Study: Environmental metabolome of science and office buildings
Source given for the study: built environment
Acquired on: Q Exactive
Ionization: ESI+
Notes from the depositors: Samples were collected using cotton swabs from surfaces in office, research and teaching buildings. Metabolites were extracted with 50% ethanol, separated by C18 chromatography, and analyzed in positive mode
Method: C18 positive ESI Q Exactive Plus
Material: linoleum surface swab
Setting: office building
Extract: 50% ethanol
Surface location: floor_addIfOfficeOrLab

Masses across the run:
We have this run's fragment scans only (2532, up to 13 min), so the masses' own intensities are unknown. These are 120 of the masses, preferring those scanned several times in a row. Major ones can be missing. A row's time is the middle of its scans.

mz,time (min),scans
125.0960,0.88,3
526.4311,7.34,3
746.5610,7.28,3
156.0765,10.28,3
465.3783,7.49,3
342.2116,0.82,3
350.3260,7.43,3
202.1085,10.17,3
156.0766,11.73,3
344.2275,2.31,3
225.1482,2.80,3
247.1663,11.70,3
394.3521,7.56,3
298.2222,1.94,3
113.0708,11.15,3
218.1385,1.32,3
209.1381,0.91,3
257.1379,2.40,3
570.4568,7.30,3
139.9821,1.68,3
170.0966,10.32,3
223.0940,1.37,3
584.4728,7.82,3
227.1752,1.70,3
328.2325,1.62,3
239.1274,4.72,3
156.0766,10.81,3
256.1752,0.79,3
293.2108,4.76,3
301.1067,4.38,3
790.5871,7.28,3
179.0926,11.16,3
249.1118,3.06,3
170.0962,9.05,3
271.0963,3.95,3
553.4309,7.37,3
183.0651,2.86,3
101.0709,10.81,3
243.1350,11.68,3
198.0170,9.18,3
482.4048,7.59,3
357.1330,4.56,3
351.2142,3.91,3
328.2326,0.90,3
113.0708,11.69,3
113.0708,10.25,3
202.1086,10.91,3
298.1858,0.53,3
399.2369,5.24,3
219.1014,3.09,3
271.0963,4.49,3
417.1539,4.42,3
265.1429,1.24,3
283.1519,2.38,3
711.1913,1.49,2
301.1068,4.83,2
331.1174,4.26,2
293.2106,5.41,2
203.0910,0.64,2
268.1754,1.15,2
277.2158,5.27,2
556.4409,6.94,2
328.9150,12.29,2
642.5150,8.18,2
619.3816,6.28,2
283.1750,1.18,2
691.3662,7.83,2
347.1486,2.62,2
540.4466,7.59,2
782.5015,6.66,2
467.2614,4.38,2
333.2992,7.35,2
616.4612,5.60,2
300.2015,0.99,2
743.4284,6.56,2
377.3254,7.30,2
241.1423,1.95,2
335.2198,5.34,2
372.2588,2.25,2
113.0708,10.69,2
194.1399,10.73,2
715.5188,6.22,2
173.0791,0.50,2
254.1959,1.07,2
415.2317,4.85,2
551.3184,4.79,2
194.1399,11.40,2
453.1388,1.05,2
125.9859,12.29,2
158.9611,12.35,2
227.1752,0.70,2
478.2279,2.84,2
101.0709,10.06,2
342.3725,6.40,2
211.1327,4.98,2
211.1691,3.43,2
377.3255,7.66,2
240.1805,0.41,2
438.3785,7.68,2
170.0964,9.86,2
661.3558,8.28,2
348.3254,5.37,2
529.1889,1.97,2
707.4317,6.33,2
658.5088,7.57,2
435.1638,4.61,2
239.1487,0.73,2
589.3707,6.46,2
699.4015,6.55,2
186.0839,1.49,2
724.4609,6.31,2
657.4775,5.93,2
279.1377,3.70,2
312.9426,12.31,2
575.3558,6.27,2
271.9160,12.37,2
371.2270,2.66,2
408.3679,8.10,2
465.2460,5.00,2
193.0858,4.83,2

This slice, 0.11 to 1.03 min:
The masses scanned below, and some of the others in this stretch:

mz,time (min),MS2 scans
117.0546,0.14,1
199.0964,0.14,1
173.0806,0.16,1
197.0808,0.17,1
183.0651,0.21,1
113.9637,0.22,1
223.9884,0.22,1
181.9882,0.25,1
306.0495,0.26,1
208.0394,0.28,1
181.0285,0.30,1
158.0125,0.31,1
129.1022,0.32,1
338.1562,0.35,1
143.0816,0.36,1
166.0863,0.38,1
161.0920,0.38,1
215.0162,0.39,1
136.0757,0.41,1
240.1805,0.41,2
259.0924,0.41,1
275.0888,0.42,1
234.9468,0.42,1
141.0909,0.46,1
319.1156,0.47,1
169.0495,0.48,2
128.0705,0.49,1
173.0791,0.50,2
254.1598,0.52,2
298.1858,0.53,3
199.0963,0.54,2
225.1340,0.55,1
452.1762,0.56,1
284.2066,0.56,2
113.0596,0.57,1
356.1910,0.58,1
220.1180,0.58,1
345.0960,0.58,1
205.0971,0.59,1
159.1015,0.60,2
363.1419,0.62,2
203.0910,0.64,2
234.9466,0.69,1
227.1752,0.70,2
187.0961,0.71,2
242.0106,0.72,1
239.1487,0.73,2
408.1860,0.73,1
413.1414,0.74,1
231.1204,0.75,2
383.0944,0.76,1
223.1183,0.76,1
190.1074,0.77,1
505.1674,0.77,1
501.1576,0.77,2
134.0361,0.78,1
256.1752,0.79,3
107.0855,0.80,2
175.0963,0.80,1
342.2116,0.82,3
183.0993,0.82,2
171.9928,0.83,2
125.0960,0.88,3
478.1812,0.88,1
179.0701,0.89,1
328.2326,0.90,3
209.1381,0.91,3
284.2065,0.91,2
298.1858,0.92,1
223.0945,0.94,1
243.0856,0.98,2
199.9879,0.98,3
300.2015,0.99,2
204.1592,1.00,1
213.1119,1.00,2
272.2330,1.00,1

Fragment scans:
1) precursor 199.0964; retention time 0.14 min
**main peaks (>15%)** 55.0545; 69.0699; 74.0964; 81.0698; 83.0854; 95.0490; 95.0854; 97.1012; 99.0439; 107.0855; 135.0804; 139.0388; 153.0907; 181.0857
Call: Ion C10H15O4+, likely [M+H]+ of C10H14O4; structure open. (p = 0.97).
Peaks:
  m/z 181.0857 C10H13O3+ (H2O lost)
  m/z 153.0907 C9H13O2+ (CH2O2 lost)
  m/z 139.0388 C7H7O3+ (C3H8O lost)
  m/z 135.0804 C9H11O+ (CH2O2 + H2O lost)
  m/z 107.0855 C8H11+ (C2H4O4 lost)
  m/z 99.0439 C5H7O2+
  m/z 97.1012 C7H13+
  m/z 95.0854 C7H11+
  m/z 95.0490 C6H7O+
  m/z 83.0854 C6H11+
  m/z 81.0698 C6H9+
  m/z 69.0699 C5H9+
  m/z 55.0545 C4H7+

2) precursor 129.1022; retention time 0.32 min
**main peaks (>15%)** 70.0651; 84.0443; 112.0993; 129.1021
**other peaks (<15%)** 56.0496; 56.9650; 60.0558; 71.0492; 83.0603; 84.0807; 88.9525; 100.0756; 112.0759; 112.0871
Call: Ion formula C6H13N2O+; adduct and structure open. (p = 1.00).
Peaks:
  m/z 129.1021 C6H13N2O+ precursor
  m/z 84.0807 C5H10N+ (CH3NO lost)
  m/z 84.0443 C4H6NO+ (C2H7N lost)
  m/z 70.0651 C4H8N+ (C2H5NO lost)

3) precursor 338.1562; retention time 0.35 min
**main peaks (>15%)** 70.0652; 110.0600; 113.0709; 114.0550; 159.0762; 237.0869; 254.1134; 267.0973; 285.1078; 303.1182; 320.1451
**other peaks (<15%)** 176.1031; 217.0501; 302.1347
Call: Ion C12H24N3O8+, likely [M+H]+ of C12H23N3O8; structure open. (p = 0.99). Likely class: Carboxylic acids and derivatives.
Possible structures for C12H23N3O8 [M+H]+ (probability):
  0.12 NC(=O)NCCCC(NCC(=O)C(O)C(O)C(O)CO)C(=O)O (in silico)
  0.03 NC(=O)NCCCC(NCC1(O)OC(CO)C(O)C1O)C(=O)O (in silico)
  0.85 none of these
Peaks:
  m/z 320.1451 C12H22N3O7+ (H2O lost)
  m/z 303.1182 C12H19N2O7+ (H2O + NH3 lost)
  m/z 302.1347 C12H20N3O6+ (2 H2O lost)
  m/z 285.1078 C12H17N2O6+ (2 H2O + NH3 lost)
  m/z 267.0973 C12H15N2O5+
  m/z 254.1134 C11H16N3O4+
  m/z 237.0869 C11H13N2O4+
  m/z 176.1031 C6H14N3O3+
  m/z 159.0762 C6H11N2O3+
  m/z 114.0550 C5H8NO2+
  m/z 113.0709 C5H9N2O+
  m/z 110.0600 C6H8NO+
  m/z 70.0652 C4H8N+

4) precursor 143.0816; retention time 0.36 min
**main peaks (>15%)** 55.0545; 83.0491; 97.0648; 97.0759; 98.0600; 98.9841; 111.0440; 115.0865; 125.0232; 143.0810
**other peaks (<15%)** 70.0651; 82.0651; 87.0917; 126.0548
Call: Ion formula C6H11N2O2+; adduct and structure open. (p = 0.98).
Peaks:
  m/z 143.0810 C6H11N2O2+ precursor
  m/z 126.0548 C6H8NO2+ (NH3 lost)
  m/z 115.0865 C5H11N2O+ (CO lost)
  m/z 98.0600 C5H8NO+ (CH3NO lost)
  m/z 97.0759 C5H9N2+ (CH2O2 lost)
  m/z 87.0917 C4H11N2+ (C2O2 lost)
  m/z 83.0491 C5H7O+ (CH4N2O lost)
  m/z 82.0651 C5H8N+ (CH3NO2 lost)
  m/z 70.0651 C4H8N+ (C2H3NO2 lost)
  m/z 55.0545 C4H7+ (C2H4N2O2 lost)

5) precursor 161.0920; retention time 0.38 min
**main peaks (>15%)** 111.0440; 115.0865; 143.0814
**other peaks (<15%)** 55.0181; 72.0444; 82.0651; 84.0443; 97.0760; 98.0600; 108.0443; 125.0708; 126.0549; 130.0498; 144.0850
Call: Ion C6H13N2O3+, likely [M+H]+ of C6H12N2O3; structure open. (p = 0.98).
Peaks:
  m/z 143.0814 C6H11N2O2+ (H2O lost)
  m/z 130.0498 C5H8NO3+ (CH5N lost)
  m/z 126.0549 C6H8NO2+ (H2O + NH3 lost)
  m/z 125.0708 C6H9N2O+ (2 H2O lost)
  m/z 115.0865 C5H11N2O+ (CH2O2 lost)
  m/z 108.0443 C6H6NO+ (2 H2O + NH3 lost)
  m/z 98.0600 C5H8NO+ (CH5NO2 lost)
  m/z 97.0760 C5H9N2+ (CH2O2 + H2O lost)
  m/z 84.0443 C4H6NO+ (C2H7NO2 lost)
  m/z 82.0651 C5H8N+ (CH5NO3 lost)
  m/z 72.0444 C3H6NO+ (C3H7NO2 lost)
  m/z 55.0181 C3H3O+

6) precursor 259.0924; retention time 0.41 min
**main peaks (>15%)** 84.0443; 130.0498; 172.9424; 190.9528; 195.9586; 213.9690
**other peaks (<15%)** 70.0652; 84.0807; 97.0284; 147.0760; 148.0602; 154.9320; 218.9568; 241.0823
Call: Ion formula C10H15N2O6+; adduct and structure open. Much of the strong signal is not assigned to this ion.

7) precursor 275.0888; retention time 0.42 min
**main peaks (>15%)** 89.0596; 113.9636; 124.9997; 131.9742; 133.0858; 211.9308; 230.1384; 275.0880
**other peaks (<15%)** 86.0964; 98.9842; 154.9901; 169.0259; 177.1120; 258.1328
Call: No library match. No formula scored well. Mass differences fit H3PO4 to 177.1120. Low-mass fragments fit 133.0858 C6H13O3+, 89.0596 C4H9O2+, 86.0964 C5H12N+. Often a marker: 133.0858 (polyethylene glycol unit), 89.0596 (polyethylene glycol unit); isomers are possible.

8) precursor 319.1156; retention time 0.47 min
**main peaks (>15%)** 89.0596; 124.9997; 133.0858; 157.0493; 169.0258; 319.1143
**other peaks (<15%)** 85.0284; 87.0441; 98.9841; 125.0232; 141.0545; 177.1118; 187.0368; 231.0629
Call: Ion C10H24O9P+, likely [M+H]+ of C10H23O9P; structure open. (p = 0.94). Likely class: Organic phosphoric acids and derivatives.
Possible structures for C10H23O9P [M+H]+ (probability):
  0.22 O=P(O)(O)OCCOCCOCCOCCOCCO (in silico)
  0.78 none of these
Peaks:
  m/z 319.1143 C10H24O9P+ precursor
  m/z 231.0629 C6H16O7P+ (C4H8O2 lost)
  m/z 187.0368 C4H12O6P+
  m/z 177.1118 C8H17O4+
  m/z 169.0258 C4H10O5P+
  m/z 157.0493 C7H9O4+
  m/z 141.0545 C7H9O3+
  m/z 133.0858 C6H13O3+
  m/z 125.0232 C6H5O3+
  m/z 124.9997 C2H6O4P+
  m/z 98.9841 H4O4P+
  m/z 89.0596 C4H9O2+
  m/z 87.0441 C4H7O2+
  m/z 85.0284 C4H5O2+

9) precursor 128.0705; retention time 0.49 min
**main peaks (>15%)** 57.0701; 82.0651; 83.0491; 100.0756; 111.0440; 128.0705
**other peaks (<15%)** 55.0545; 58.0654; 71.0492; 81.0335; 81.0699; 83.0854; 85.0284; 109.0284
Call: Ion formula C6H10NO2+; adduct and structure open. (p = 0.98).
Peaks:
  m/z 128.0705 C6H10NO2+ precursor
  m/z 111.0440 C6H7O2+ (NH3 lost)
  m/z 100.0756 C5H10NO+ (CO lost)
  m/z 85.0284 C4H5O2+ (C2H5N lost)
  m/z 83.0491 C5H7O+ (CH3NO lost)
  m/z 82.0651 C5H8N+ (CH2O2 lost)
  m/z 81.0335 C5H5O+ (CH5NO lost)
  m/z 71.0492 C4H7O+ (C2H3NO lost)
  m/z 58.0654 C3H8N+ (C3H2O2 lost)
  m/z 57.0701 C4H9+ (C2HNO2 lost)
  m/z 55.0545 C4H7+ (C2H3NO2 lost)

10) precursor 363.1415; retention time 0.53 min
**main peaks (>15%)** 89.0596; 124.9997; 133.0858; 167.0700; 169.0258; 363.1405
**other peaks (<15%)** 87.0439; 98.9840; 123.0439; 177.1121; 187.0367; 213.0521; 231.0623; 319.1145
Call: Tentatively hexaethylene glycol monophosphate, O=P(O)(O)OCCOCCOCCOCCOCCOCCO or a related isomer (C12H27O10P, [M+H]+). (p = 0.50).
Possible structures for C12H27O10P [M+H]+ (probability):
  0.15 hexaethylene glycol monophosphate, O=P(O)(O)OCCOCCOCCOCCOCCOCCO
  0.14 bis[2-[2-(2-hydroxyethoxy)ethoxy]ethyl] hydrogen phosphate, O=P(O)(OCCOCCOCCO)OCCOCCOCCO
  0.71 none of these
Peaks:
  m/z 363.1405 C12H28O10P+ precursor
  m/z 319.1145 C10H24O9P+ (C2H4O lost)
  m/z 231.0623 C6H16O7P+
  m/z 213.0521 C6H14O6P+
  m/z 187.0367 C4H12O6P+
  m/z 177.1121 C8H17O4+
  m/z 169.0258 C4H10O5P+
  m/z 167.0700 C9H11O3+
  m/z 133.0858 C6H13O3+
  m/z 124.9997 C2H6O4P+
  m/z 123.0439 C7H7O2+
  m/z 98.9840 H4O4P+
  m/z 89.0596 C4H9O2+
  m/z 87.0439 C4H7O2+

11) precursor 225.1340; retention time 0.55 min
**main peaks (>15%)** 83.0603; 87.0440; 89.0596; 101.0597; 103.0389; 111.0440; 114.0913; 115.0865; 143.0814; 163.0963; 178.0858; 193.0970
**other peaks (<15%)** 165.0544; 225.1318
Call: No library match. Formula candidates: C10H17N4O2+ 0.30. Low-mass fragments fit 163.0963 C7H15O4+, 143.0814 C6H11N2O2+, 115.0865 C5H11N2O+, 114.0913 C6H12NO+, 89.0596 C4H9O2+, 83.0603 C4H7N2+. Often a marker: 89.0596 (polyethylene glycol unit); isomers are possible.

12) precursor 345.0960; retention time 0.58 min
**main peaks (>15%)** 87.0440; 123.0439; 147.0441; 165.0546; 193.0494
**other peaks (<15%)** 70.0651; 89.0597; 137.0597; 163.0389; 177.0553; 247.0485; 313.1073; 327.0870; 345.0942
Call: Ion formula C18H17O7+; adduct and structure open. (p = 1.00).
Peaks:
  m/z 345.0942 C18H17O7+ precursor
  m/z 327.0870 C18H15O6+ (H2O lost)
  m/z 193.0494 C10H9O4+
  m/z 177.0553 C10H9O3+
  m/z 165.0546 C9H9O3+
  m/z 163.0389 C9H7O3+
  m/z 147.0441 C9H7O2+
  m/z 137.0597 C8H9O2+
  m/z 123.0439 C7H7O2+
  m/z 89.0597 C4H9O2+
  m/z 87.0440 C4H7O2+

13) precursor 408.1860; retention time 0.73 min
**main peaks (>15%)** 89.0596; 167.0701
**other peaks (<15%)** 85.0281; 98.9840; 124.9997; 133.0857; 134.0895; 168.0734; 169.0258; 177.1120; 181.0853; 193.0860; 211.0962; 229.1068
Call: Tentatively COc1cc(CC(O)CO)cc(OC)c1OC1OC(CO)C(O)C(O)C1O or a related isomer (C17H26O10, [M+NH4]+). (p = 0.50).
Peaks:
  m/z 229.1068 C11H17O5+
  m/z 211.0962 C11H15O4+
  m/z 193.0860 C11H13O3+
  m/z 167.0701 C9H11O3+
  m/z 133.0857 C6H13O3+
  m/z 89.0596 C4H9O2+

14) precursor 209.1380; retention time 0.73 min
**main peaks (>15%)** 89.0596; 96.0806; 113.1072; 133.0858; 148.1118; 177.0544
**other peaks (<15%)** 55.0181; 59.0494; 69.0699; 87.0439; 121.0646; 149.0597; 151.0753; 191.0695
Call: Ion C9H21O5+, likely [M+H]+ of C9H20O5; structure open.

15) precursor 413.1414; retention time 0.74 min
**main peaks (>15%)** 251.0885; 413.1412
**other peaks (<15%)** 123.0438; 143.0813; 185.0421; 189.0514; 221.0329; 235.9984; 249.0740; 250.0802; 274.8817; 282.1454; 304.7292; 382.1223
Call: Elutes with scan 13, and together they fit one molecule, C17H26O10, as [M+NH4]+ there and [M+Na]+ here. Tentatively COc1cc(CC(O)CO)cc(OC)c1OC1OC(CO)C(O)C(O)C1O or a related isomer (C17H26O10, [M+Na]+). (p = 0.60).
Peaks:
  m/z 413.1412 C17H26NaO10+ precursor
  m/z 251.0885 C11H16NaO5+
  m/z 250.0802 C11H15NaO5+•
  m/z 249.0740 C11H14NaO5+
  m/z 189.0514 C9H10NaO3+
  m/z 185.0421 C6H10NaO5+
  m/z 123.0438 C7H7O2+

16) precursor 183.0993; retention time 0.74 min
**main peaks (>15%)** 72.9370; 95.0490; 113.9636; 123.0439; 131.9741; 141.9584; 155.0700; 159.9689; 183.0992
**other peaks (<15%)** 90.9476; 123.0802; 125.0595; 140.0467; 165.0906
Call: Ion formula probably C6H11N6O+. A better scan would help confirm this. Much of the strong signal is not assigned to this ion.

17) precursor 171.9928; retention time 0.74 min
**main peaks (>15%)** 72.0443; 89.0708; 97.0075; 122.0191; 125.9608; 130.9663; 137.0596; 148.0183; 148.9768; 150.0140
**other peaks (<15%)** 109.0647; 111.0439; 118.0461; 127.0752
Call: Reads as inorganic or metal-containing ion. A better scan would help confirm this. (p = 0.78)

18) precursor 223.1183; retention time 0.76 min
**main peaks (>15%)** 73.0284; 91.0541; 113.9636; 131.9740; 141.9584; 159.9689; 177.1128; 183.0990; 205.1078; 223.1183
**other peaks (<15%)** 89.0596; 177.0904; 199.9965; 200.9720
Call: Ion formula probably C9H19O6+. A better scan would help confirm this.

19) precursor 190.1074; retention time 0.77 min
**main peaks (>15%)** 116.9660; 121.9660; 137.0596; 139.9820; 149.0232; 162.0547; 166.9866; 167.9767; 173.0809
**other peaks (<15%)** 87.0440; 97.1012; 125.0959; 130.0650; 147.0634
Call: Ion C8H16NO4+, likely [M+NH4]+ of C8H12O4; structure open. Much of the strong signal is not assigned to this ion.

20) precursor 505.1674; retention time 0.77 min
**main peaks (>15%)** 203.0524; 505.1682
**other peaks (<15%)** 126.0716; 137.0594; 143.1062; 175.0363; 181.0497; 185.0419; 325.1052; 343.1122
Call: Tentatively Hovetrichoside A, COc1cc(C(CO)C(OC2OC(CO)C(O)C(O)C2O)c2ccc(O)c(OC)c2)ccc1O or a related isomer (C23H30O11, [M+Na]+). (p = 0.60). Likely class: Stilbenes.
Peaks:
  m/z 505.1682 C23H30NaO11+ precursor
  m/z 325.1052 C17H18NaO5+
  m/z 203.0524 C6H12NaO6+
  m/z 185.0419 C6H10NaO5+
  m/z 181.0497 C9H9O4+
  m/z 175.0363 C8H8NaO3+
  m/z 143.1062 C8H15O2+
  m/z 137.0594 C8H9O2+

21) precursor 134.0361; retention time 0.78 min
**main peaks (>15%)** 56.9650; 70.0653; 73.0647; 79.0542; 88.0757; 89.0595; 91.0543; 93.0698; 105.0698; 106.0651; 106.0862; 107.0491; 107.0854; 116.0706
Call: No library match. No formula scored well. Low-mass fragments fit 73.0647 C4H9O+, 70.0653 C4H8N+. Often a marker: 70.0653 (proline immonium); isomers are possible.

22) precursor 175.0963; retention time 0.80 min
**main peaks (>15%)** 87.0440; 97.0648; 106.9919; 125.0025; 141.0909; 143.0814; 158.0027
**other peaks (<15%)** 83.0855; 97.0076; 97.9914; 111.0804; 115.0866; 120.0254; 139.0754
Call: Ion C8H15O4+, likely [M+H]+ of C8H14O4; structure open. Much of the strong signal is not assigned to this ion.

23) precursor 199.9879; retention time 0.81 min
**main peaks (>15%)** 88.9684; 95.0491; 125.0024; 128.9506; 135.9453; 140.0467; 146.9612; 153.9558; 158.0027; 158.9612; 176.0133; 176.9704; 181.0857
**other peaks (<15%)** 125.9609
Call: Likely iron adduct ion: FeC5H8N2O3+. (p = 0.95)

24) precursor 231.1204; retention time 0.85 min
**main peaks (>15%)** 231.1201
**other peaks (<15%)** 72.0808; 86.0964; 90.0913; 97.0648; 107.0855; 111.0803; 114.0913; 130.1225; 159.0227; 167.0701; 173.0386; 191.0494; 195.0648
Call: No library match. No formula scored well. Low-mass fragments fit 114.0913 C6H12NO+, 107.0855 C8H11+, 90.0913 C4H12NO+, 86.0964 C5H12N+, 72.0808 C4H10N+. Often a marker: 86.0964 (leucine or isoleucine immonium); isomers are possible.

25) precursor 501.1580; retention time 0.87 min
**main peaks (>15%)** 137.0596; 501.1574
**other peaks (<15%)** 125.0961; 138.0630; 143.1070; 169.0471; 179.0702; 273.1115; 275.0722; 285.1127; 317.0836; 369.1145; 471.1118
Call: Tentatively Kelampayoside A, COc1cc(OC2OC(COC3OCC(O)(CO)C3O)C(O)C(O)C2O)cc(OC)c1OC or a related isomer (C20H30O13, [M+Na]+). (p = 0.62).
Possible structures for C20H30O13 [M+Na]+ (probability):
  0.10 Kelampayoside A, COc1cc(OC2OC(COC3OCC(O)(CO)C3O)C(O)C(O)C2O)cc(OC)c1OC
  0.05 COc1cc(OC2OC(COC3OCC(O)C(O)C3O)C(O)C(O)C2O)cc(OC)c1OC
  0.85 none of these
Peaks:
  m/z 501.1574 C20H30NaO13+ precursor
  m/z 317.0836 C11H18NaO9+
  m/z 137.0596 C8H9O2+

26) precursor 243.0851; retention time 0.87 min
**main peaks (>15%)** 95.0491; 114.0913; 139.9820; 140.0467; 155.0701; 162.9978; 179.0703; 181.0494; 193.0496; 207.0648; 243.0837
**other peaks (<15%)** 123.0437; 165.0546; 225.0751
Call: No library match. No formula scored well. Mass differences fit H2O to 225.0751, 2 H2O to 207.0648, CH2O2 + H2O to 179.0703. Low-mass fragments fit 155.0701 C8H11O3+, 123.0437 C7H7O2+, 95.0491 C6H7O+.

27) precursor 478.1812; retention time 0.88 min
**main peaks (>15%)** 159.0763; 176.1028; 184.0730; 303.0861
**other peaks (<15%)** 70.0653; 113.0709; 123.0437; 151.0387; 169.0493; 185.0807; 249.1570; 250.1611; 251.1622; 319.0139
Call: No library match. Formula candidates: C22H28N3O9+ 0.43. Low-mass fragments fit 169.0493 C8H9O4+, 159.0763 C6H11N2O3+, 123.0437 C7H7O2+, 113.0709 C5H9N2O+, 70.0653 C4H8N+.

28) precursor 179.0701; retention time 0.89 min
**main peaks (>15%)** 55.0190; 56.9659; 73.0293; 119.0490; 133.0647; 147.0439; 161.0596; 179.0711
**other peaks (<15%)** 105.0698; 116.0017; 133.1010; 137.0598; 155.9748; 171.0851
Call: Tentatively Coniferyl aldehyde, COc1cc(C=CC=O)ccc1O or a related isomer (C10H10O3, [M+H]+). (p = 0.56).
Possible structures for C10H10O3 [M+H]+ (probability):
  0.26 Coniferyl aldehyde, COc1cc(C=CC=O)ccc1O
  0.15 3-(3-hydroxy-4-methoxyphenyl)prop-2-enal, COc1ccc(C=CC=O)cc1O
  0.15 Methyl 4-hydroxycinnamate, COC(=O)C=Cc1ccc(O)cc1
  0.44 none of these
Peaks:
  m/z 179.0711 C10H11O3+ precursor
  m/z 161.0596 C10H9O2+ (H2O lost)
  m/z 147.0439 C9H7O2+ (CH4O lost)
  m/z 137.0598 C8H9O2+ (C2H2O lost)
  m/z 133.0647 C9H9O+ (CH2O2 lost)
  m/z 119.0490 C8H7O+ (C2H4O2 lost)
  m/z 105.0698 C8H9+ (C2H2O3 lost)
  m/z 73.0293 C3H5O2+

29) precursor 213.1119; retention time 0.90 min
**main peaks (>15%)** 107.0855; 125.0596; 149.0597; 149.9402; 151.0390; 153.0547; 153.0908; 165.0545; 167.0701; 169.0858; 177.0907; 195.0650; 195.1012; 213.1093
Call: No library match. No formula scored well. Mass differences fit H2O to 195.1012, 2 H2O to 177.0907, C2H6O to 167.0701, C2H4O2 to 153.0908. Low-mass fragments fit 169.0858 C9H13O3+, 153.0908 C9H13O2+, 153.0547 C8H9O3+, 125.0596 C7H9O2+, 107.0855 C8H11+.

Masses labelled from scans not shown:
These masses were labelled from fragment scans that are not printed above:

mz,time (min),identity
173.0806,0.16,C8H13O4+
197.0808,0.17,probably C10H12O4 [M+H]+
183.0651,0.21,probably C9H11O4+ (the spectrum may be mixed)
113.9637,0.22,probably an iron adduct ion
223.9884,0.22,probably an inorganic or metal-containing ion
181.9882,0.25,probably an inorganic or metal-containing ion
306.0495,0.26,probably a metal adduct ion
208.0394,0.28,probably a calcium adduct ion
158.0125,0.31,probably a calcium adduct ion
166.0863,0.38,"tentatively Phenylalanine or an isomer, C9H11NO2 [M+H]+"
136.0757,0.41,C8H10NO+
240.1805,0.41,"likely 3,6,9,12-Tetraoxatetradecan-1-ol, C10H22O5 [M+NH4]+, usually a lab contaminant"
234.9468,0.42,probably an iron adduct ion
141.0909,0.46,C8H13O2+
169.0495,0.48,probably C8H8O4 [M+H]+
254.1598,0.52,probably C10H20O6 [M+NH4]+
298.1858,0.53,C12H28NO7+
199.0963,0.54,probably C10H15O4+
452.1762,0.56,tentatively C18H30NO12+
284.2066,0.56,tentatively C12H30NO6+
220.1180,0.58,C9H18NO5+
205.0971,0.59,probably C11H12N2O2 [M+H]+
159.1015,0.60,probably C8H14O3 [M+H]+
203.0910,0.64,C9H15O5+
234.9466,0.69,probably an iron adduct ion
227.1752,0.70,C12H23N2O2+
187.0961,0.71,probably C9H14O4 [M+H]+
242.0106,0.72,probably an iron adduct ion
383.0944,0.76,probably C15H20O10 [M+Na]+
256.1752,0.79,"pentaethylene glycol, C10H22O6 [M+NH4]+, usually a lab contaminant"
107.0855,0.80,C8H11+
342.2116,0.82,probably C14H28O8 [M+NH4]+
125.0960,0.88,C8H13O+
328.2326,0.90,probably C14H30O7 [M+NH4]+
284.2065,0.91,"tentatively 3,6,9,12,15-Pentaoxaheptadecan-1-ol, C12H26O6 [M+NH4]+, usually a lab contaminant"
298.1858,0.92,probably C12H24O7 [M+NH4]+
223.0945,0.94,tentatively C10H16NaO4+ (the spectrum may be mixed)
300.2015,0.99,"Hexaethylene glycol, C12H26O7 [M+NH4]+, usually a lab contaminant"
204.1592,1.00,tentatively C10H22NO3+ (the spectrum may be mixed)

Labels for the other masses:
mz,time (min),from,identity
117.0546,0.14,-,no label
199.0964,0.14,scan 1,probably C10H14O4 [M+H]+
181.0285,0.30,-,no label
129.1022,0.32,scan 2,C6H13N2O+
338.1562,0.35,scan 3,probably C12H23N3O8 [M+H]+
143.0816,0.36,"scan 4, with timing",probably [M+H-H2O]+ of the molecule that gives 161.0920 (C6H12N2O3)
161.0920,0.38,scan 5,probably C6H12N2O3 [M+H]+
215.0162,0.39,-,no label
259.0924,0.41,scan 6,probably C10H15N2O6+ (the spectrum may be mixed)
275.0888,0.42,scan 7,no label
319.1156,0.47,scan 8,probably C10H23O9P [M+H]+
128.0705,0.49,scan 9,C6H10NO2+
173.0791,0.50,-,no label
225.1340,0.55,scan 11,no label
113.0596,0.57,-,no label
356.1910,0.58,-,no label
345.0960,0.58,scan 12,C18H17O7+
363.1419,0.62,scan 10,"tentatively hexaethylene glycol monophosphate or an isomer, C12H27O10P [M+H]+, usually a lab contaminant"
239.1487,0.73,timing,"probably [M+H]+ of the molecule that gives 256.1752 (pentaethylene glycol), usually a lab contaminant"
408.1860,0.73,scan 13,"tentatively COc1cc(CC(O)CO)cc(OC)c1OC1OC(CO)C(O)C(O)C1O or an isomer, C17H26O10 [M+NH4]+"
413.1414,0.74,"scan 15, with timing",probably [M+Na]+ of the molecule that gives 408.1860 (tentatively COc1cc(CC(O)CO)cc(OC)c1OC1OC(CO)C(O)C(O)C1O or an isomer)
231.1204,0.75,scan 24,no label
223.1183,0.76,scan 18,tentatively C9H19O6+
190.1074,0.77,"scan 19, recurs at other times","probably C8H12O4 [M+NH4]+ (the spectrum may be mixed) (perhaps background, or a peak's tail)"
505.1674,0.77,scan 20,"tentatively Hovetrichoside A or an isomer, C23H30O11 [M+Na]+"
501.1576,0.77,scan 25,"tentatively Kelampayoside A or an isomer, C20H30O13 [M+Na]+"
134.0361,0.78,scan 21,no label
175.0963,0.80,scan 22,probably C8H14O4 [M+H]+ (the spectrum may be mixed)
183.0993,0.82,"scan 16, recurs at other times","tentatively C6H11N6O+ (the spectrum may be mixed) (perhaps background, or a peak's tail)"
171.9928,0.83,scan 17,probably an inorganic or metal-containing ion
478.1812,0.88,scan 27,no label
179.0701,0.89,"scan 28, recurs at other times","tentatively Coniferyl aldehyde or an isomer, C10H10O3 [M+H]+ (perhaps background, or a peak's tail)"
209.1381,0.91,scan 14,probably C9H20O5 [M+H]+
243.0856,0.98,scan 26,no label
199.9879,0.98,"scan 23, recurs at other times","probably an iron adduct ion (perhaps background, or a peak's tail)"
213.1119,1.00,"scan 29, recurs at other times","no label (perhaps background, or a peak's tail)"
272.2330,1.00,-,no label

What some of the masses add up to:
- At 0.38 min, 2 masses probably come from one molecule, C6H12N2O3: 161.0920 [M+H]+ and 143.0816 [M+H-H2O]+.
- At 0.73 min, 2 masses probably come from one molecule, tentatively COc1cc(CC(O)CO)cc(OC)c1OC1OC(CO)C(O)C(O)C1O or an isomer (C17H26O10): 408.1860 [M+NH4]+ and 413.1414 [M+Na]+.
- At 0.79 min, 2 masses probably come from one molecule, pentaethylene glycol (C10H22O6), usually a lab contaminant: 256.1752 [M+NH4]+ and 239.1487 [M+H]+.